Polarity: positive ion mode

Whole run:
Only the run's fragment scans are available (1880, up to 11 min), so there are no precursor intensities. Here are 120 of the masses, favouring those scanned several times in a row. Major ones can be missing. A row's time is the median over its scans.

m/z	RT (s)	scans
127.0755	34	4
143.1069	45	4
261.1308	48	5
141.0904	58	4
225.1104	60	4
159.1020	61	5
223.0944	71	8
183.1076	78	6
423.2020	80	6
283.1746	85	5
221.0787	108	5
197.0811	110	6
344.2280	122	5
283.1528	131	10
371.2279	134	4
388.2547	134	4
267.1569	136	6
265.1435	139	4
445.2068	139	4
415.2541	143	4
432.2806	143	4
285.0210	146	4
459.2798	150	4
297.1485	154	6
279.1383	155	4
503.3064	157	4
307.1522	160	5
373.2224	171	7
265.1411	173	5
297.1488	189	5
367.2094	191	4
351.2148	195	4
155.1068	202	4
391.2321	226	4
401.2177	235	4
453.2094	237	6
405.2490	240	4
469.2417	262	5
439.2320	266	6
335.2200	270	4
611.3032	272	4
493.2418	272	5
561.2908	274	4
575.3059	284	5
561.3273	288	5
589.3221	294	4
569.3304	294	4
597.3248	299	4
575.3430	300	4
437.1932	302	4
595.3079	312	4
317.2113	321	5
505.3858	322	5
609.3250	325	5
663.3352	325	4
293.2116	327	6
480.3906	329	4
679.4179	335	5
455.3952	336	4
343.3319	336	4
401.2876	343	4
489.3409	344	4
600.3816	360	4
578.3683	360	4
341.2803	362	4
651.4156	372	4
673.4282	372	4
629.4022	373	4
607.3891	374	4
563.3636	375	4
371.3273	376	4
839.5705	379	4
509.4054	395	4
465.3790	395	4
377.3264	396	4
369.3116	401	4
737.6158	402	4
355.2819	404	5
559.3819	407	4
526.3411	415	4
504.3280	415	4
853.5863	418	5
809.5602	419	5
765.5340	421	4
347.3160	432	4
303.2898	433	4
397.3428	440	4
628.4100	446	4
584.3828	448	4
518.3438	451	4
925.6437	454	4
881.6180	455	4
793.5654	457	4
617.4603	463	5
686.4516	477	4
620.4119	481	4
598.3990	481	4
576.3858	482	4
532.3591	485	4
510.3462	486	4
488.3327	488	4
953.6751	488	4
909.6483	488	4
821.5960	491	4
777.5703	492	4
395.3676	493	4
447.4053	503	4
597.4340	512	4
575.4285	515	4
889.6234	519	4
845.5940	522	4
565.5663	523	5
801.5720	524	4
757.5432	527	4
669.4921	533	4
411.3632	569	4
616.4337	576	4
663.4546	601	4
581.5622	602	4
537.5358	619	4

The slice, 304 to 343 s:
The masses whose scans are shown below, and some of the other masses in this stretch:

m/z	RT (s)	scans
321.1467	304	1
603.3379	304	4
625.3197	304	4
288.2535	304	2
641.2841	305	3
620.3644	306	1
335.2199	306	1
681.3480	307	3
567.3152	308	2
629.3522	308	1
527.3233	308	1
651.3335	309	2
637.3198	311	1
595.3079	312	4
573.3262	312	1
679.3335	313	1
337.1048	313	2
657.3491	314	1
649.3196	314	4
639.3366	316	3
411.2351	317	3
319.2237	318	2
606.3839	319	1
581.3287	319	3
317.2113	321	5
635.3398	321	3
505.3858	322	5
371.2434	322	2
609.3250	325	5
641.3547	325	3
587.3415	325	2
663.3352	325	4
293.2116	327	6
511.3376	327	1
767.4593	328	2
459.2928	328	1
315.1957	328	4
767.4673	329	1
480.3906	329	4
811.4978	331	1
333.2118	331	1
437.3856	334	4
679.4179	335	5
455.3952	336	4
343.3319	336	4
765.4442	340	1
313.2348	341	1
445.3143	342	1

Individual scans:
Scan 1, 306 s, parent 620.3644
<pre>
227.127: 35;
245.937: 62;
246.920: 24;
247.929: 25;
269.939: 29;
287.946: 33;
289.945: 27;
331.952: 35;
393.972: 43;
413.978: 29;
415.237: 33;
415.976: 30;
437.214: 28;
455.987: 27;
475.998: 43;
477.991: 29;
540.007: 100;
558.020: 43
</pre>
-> Ion formula probably C30H54NO12+. A better scan would help confirm this. Some main peaks are unassigned, so the spectrum may be mixed.

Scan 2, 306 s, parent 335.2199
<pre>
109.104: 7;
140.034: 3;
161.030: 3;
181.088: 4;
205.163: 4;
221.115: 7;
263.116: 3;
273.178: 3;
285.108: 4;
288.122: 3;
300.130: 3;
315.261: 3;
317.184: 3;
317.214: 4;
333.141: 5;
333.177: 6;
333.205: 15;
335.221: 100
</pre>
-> Ion formula probably C20H31O4+. A better scan would help confirm this.

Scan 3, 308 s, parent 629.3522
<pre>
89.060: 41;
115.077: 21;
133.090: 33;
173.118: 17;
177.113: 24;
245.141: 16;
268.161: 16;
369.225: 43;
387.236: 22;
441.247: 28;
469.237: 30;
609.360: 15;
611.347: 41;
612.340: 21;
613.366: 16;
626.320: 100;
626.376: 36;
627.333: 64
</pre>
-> Ion formula probably C32H53O12+.

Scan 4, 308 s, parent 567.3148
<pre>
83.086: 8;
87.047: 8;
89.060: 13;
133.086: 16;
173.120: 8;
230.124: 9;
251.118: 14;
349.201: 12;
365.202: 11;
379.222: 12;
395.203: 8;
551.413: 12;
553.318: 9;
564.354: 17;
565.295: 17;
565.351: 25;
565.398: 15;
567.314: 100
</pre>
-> Ion formula probably C28H48NaO10+. A better scan would help confirm this.

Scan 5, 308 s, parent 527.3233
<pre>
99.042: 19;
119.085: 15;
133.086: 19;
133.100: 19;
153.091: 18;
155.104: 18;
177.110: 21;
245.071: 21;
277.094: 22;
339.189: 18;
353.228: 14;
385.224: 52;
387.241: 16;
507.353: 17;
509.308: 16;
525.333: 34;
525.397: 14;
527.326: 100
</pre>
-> Fragments with one fitting formula: 133.086 C6H13O3+, 119.085 C9H11+.

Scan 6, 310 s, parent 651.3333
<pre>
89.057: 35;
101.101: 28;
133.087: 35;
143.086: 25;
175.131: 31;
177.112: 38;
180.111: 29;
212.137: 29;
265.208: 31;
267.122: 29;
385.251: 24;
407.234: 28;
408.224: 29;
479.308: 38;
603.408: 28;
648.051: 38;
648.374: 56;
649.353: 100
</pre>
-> Fragments with one fitting formula: 143.086 C11H11+.

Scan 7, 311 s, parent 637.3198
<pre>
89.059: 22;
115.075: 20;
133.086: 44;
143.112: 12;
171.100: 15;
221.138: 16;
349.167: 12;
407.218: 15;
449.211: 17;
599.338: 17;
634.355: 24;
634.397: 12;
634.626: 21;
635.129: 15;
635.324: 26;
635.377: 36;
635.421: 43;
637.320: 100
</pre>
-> Fragments with one fitting formula: 133.086 C6H13O3+, 115.075 C6H11O2+, 89.059 C4H9O2+.

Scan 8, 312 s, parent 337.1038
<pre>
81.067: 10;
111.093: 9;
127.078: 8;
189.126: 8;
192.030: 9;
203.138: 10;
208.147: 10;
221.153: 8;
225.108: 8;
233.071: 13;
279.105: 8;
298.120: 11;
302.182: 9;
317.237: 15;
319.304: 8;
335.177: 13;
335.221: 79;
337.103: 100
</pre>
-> Ion formula probably C18H18NaO5+. A better scan would help confirm this.

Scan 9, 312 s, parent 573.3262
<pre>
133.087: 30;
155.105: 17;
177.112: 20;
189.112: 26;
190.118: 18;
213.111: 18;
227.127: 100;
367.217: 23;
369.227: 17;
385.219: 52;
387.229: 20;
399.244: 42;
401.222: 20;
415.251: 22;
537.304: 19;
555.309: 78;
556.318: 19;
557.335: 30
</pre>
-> Ion formula probably C30H45N4O7+. A better scan would help confirm this.
Peak formulas, by exact mass:
  m/z 189.112 C9H17O4+
  m/z 190.118 C7H16N3O3+
  m/z 213.111 C9H15N3O3+•
  m/z 227.127 C12H19O4+
  m/z 367.217 C14H31N4O7+
  m/z 385.219 C18H31N3O6+•
  m/z 387.229 C22H31N2O4+
  m/z 399.244 C27H31N2O+
  m/z 415.251 C28H33NO2+•

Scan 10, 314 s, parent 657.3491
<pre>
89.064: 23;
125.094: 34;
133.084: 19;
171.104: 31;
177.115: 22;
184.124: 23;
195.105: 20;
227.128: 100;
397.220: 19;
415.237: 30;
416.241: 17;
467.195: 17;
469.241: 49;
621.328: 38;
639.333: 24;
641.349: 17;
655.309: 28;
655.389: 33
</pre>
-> Mass differences fit 2 H2O to 621.328.

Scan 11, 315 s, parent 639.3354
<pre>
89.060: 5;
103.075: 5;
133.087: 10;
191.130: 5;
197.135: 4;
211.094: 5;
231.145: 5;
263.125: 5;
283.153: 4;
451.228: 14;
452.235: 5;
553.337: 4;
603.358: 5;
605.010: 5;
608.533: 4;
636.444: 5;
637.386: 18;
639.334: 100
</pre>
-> Ion formula probably C31H52NaO12+.

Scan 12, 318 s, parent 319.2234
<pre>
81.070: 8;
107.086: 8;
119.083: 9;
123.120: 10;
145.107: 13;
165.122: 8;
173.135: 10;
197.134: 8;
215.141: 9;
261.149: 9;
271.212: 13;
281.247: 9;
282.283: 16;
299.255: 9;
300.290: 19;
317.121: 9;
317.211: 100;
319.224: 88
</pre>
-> Fragments with one fitting formula: 107.086 C8H11+, 81.070 C6H9+.

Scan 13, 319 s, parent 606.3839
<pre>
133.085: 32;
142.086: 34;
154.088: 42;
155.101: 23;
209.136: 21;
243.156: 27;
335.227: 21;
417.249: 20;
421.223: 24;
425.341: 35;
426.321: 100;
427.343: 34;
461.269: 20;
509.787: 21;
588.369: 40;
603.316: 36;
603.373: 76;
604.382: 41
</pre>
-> Mass differences fit C6H12O6 to 426.321. Fragments with one fitting formula: 142.086 C7H12NO2+.

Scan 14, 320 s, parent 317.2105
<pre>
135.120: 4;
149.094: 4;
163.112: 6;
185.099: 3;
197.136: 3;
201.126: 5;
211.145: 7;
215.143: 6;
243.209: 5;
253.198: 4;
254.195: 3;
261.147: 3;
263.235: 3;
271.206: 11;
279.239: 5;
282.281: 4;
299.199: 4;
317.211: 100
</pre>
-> Likely formula C20H28O3 ([M+H]+, ion C20H29O3+).

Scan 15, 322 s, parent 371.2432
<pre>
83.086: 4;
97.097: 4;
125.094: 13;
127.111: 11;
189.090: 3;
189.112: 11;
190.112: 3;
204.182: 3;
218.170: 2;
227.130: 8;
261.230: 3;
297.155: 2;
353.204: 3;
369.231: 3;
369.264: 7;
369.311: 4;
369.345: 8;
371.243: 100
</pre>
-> Ion formula probably C20H35O6+. A better scan would help confirm this.

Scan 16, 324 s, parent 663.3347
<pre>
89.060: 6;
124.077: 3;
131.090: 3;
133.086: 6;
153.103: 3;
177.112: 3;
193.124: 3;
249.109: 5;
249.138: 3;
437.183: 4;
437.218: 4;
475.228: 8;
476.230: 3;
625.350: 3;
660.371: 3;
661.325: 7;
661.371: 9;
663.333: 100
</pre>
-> Ion formula probably C33H52NaO12+. A better scan would help confirm this.

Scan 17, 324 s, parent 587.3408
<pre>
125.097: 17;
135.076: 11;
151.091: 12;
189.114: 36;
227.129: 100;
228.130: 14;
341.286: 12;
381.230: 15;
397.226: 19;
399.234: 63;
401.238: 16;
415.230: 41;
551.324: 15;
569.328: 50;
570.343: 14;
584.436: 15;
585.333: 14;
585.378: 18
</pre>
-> Ion formula probably C30H51O11+. A better scan would help confirm this.

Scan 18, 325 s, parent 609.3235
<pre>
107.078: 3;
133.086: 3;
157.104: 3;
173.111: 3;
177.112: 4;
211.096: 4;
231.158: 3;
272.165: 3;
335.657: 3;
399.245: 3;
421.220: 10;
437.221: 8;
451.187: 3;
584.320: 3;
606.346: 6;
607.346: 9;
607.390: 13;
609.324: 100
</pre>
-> Ion formula probably C30H50NaO11+. This ion alone may not settle the call.

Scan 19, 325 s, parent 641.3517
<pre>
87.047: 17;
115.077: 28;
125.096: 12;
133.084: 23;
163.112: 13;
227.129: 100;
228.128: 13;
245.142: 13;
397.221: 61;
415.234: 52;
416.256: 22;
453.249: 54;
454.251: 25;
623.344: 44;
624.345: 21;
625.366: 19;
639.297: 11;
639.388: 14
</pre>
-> Fragments with one fitting formula: 163.112 C11H15O+, 125.096 C8H13O+.

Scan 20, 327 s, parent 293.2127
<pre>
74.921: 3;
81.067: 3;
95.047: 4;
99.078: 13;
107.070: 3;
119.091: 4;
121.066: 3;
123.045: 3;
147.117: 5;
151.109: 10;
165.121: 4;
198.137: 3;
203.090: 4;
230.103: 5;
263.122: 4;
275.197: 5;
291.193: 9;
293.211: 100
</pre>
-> Ion formula C18H29O3+; adduct and structure open. A better scan would help confirm this.

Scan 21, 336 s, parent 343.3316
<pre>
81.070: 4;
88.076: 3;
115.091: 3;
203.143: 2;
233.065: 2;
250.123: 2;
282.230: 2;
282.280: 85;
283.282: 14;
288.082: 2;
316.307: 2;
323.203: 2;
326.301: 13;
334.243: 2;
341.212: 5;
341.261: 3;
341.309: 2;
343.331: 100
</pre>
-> Ion formula C20H43N2O2+; adduct and structure open. A better scan would help confirm this.

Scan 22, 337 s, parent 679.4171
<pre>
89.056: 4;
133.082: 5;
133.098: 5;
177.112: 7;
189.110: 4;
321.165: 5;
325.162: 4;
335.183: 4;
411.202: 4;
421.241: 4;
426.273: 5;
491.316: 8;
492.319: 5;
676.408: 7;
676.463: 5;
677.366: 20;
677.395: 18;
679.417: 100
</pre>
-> Ion formula probably C39H60NaO8+. A better scan would help confirm this.

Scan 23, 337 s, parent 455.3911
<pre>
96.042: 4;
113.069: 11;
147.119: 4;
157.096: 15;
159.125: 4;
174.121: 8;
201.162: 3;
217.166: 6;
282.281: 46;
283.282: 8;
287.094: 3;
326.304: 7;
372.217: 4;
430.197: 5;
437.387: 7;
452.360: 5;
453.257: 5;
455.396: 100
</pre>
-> No confident match or formula.

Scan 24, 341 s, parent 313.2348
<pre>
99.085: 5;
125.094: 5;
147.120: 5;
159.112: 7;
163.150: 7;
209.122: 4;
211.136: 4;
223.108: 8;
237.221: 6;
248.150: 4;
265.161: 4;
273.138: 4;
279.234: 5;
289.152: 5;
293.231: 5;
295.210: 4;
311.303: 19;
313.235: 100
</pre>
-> Ion formula C16H34NaO4+; adduct and structure open. This ion alone may not settle the call.

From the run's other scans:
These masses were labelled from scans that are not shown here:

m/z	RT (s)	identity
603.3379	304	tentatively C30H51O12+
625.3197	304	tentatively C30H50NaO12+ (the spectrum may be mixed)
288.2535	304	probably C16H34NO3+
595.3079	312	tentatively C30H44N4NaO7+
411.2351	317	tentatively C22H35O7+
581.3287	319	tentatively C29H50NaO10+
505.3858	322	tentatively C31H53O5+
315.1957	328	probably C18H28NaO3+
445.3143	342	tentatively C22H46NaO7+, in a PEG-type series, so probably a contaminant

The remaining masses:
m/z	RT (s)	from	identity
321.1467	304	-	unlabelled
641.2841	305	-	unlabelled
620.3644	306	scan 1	tentatively C30H54NO12+ (the spectrum may be mixed)
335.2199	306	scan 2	tentatively C20H31O4+
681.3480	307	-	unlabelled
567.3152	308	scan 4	tentatively C28H48NaO10+
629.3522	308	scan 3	tentatively C32H53O12+
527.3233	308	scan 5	unlabelled
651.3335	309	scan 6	unlabelled
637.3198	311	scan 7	unlabelled
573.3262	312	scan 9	tentatively C30H45N4O7+
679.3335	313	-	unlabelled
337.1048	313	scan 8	tentatively C18H18NaO5+
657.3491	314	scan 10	unlabelled
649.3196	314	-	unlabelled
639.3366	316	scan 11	tentatively C31H52NaO12+
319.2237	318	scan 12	unlabelled
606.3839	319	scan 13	unlabelled
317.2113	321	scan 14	probably C20H28O3 [M+H]+
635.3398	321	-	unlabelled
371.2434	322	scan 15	tentatively C20H35O6+
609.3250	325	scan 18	tentatively C30H50NaO11+
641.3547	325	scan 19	unlabelled
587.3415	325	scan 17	tentatively C30H51O11+
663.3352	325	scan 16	tentatively C33H52NaO12+
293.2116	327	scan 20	probably C18H29O3+
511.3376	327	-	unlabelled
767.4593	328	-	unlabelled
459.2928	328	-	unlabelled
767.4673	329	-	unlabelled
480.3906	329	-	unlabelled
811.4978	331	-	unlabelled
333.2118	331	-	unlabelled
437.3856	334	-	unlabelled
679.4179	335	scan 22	tentatively C39H60NaO8+
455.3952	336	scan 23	unlabelled
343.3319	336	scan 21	probably C20H43N2O2+
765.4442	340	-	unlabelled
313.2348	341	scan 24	probably C16H34NaO4+, in a PEG-type series, so probably a contaminant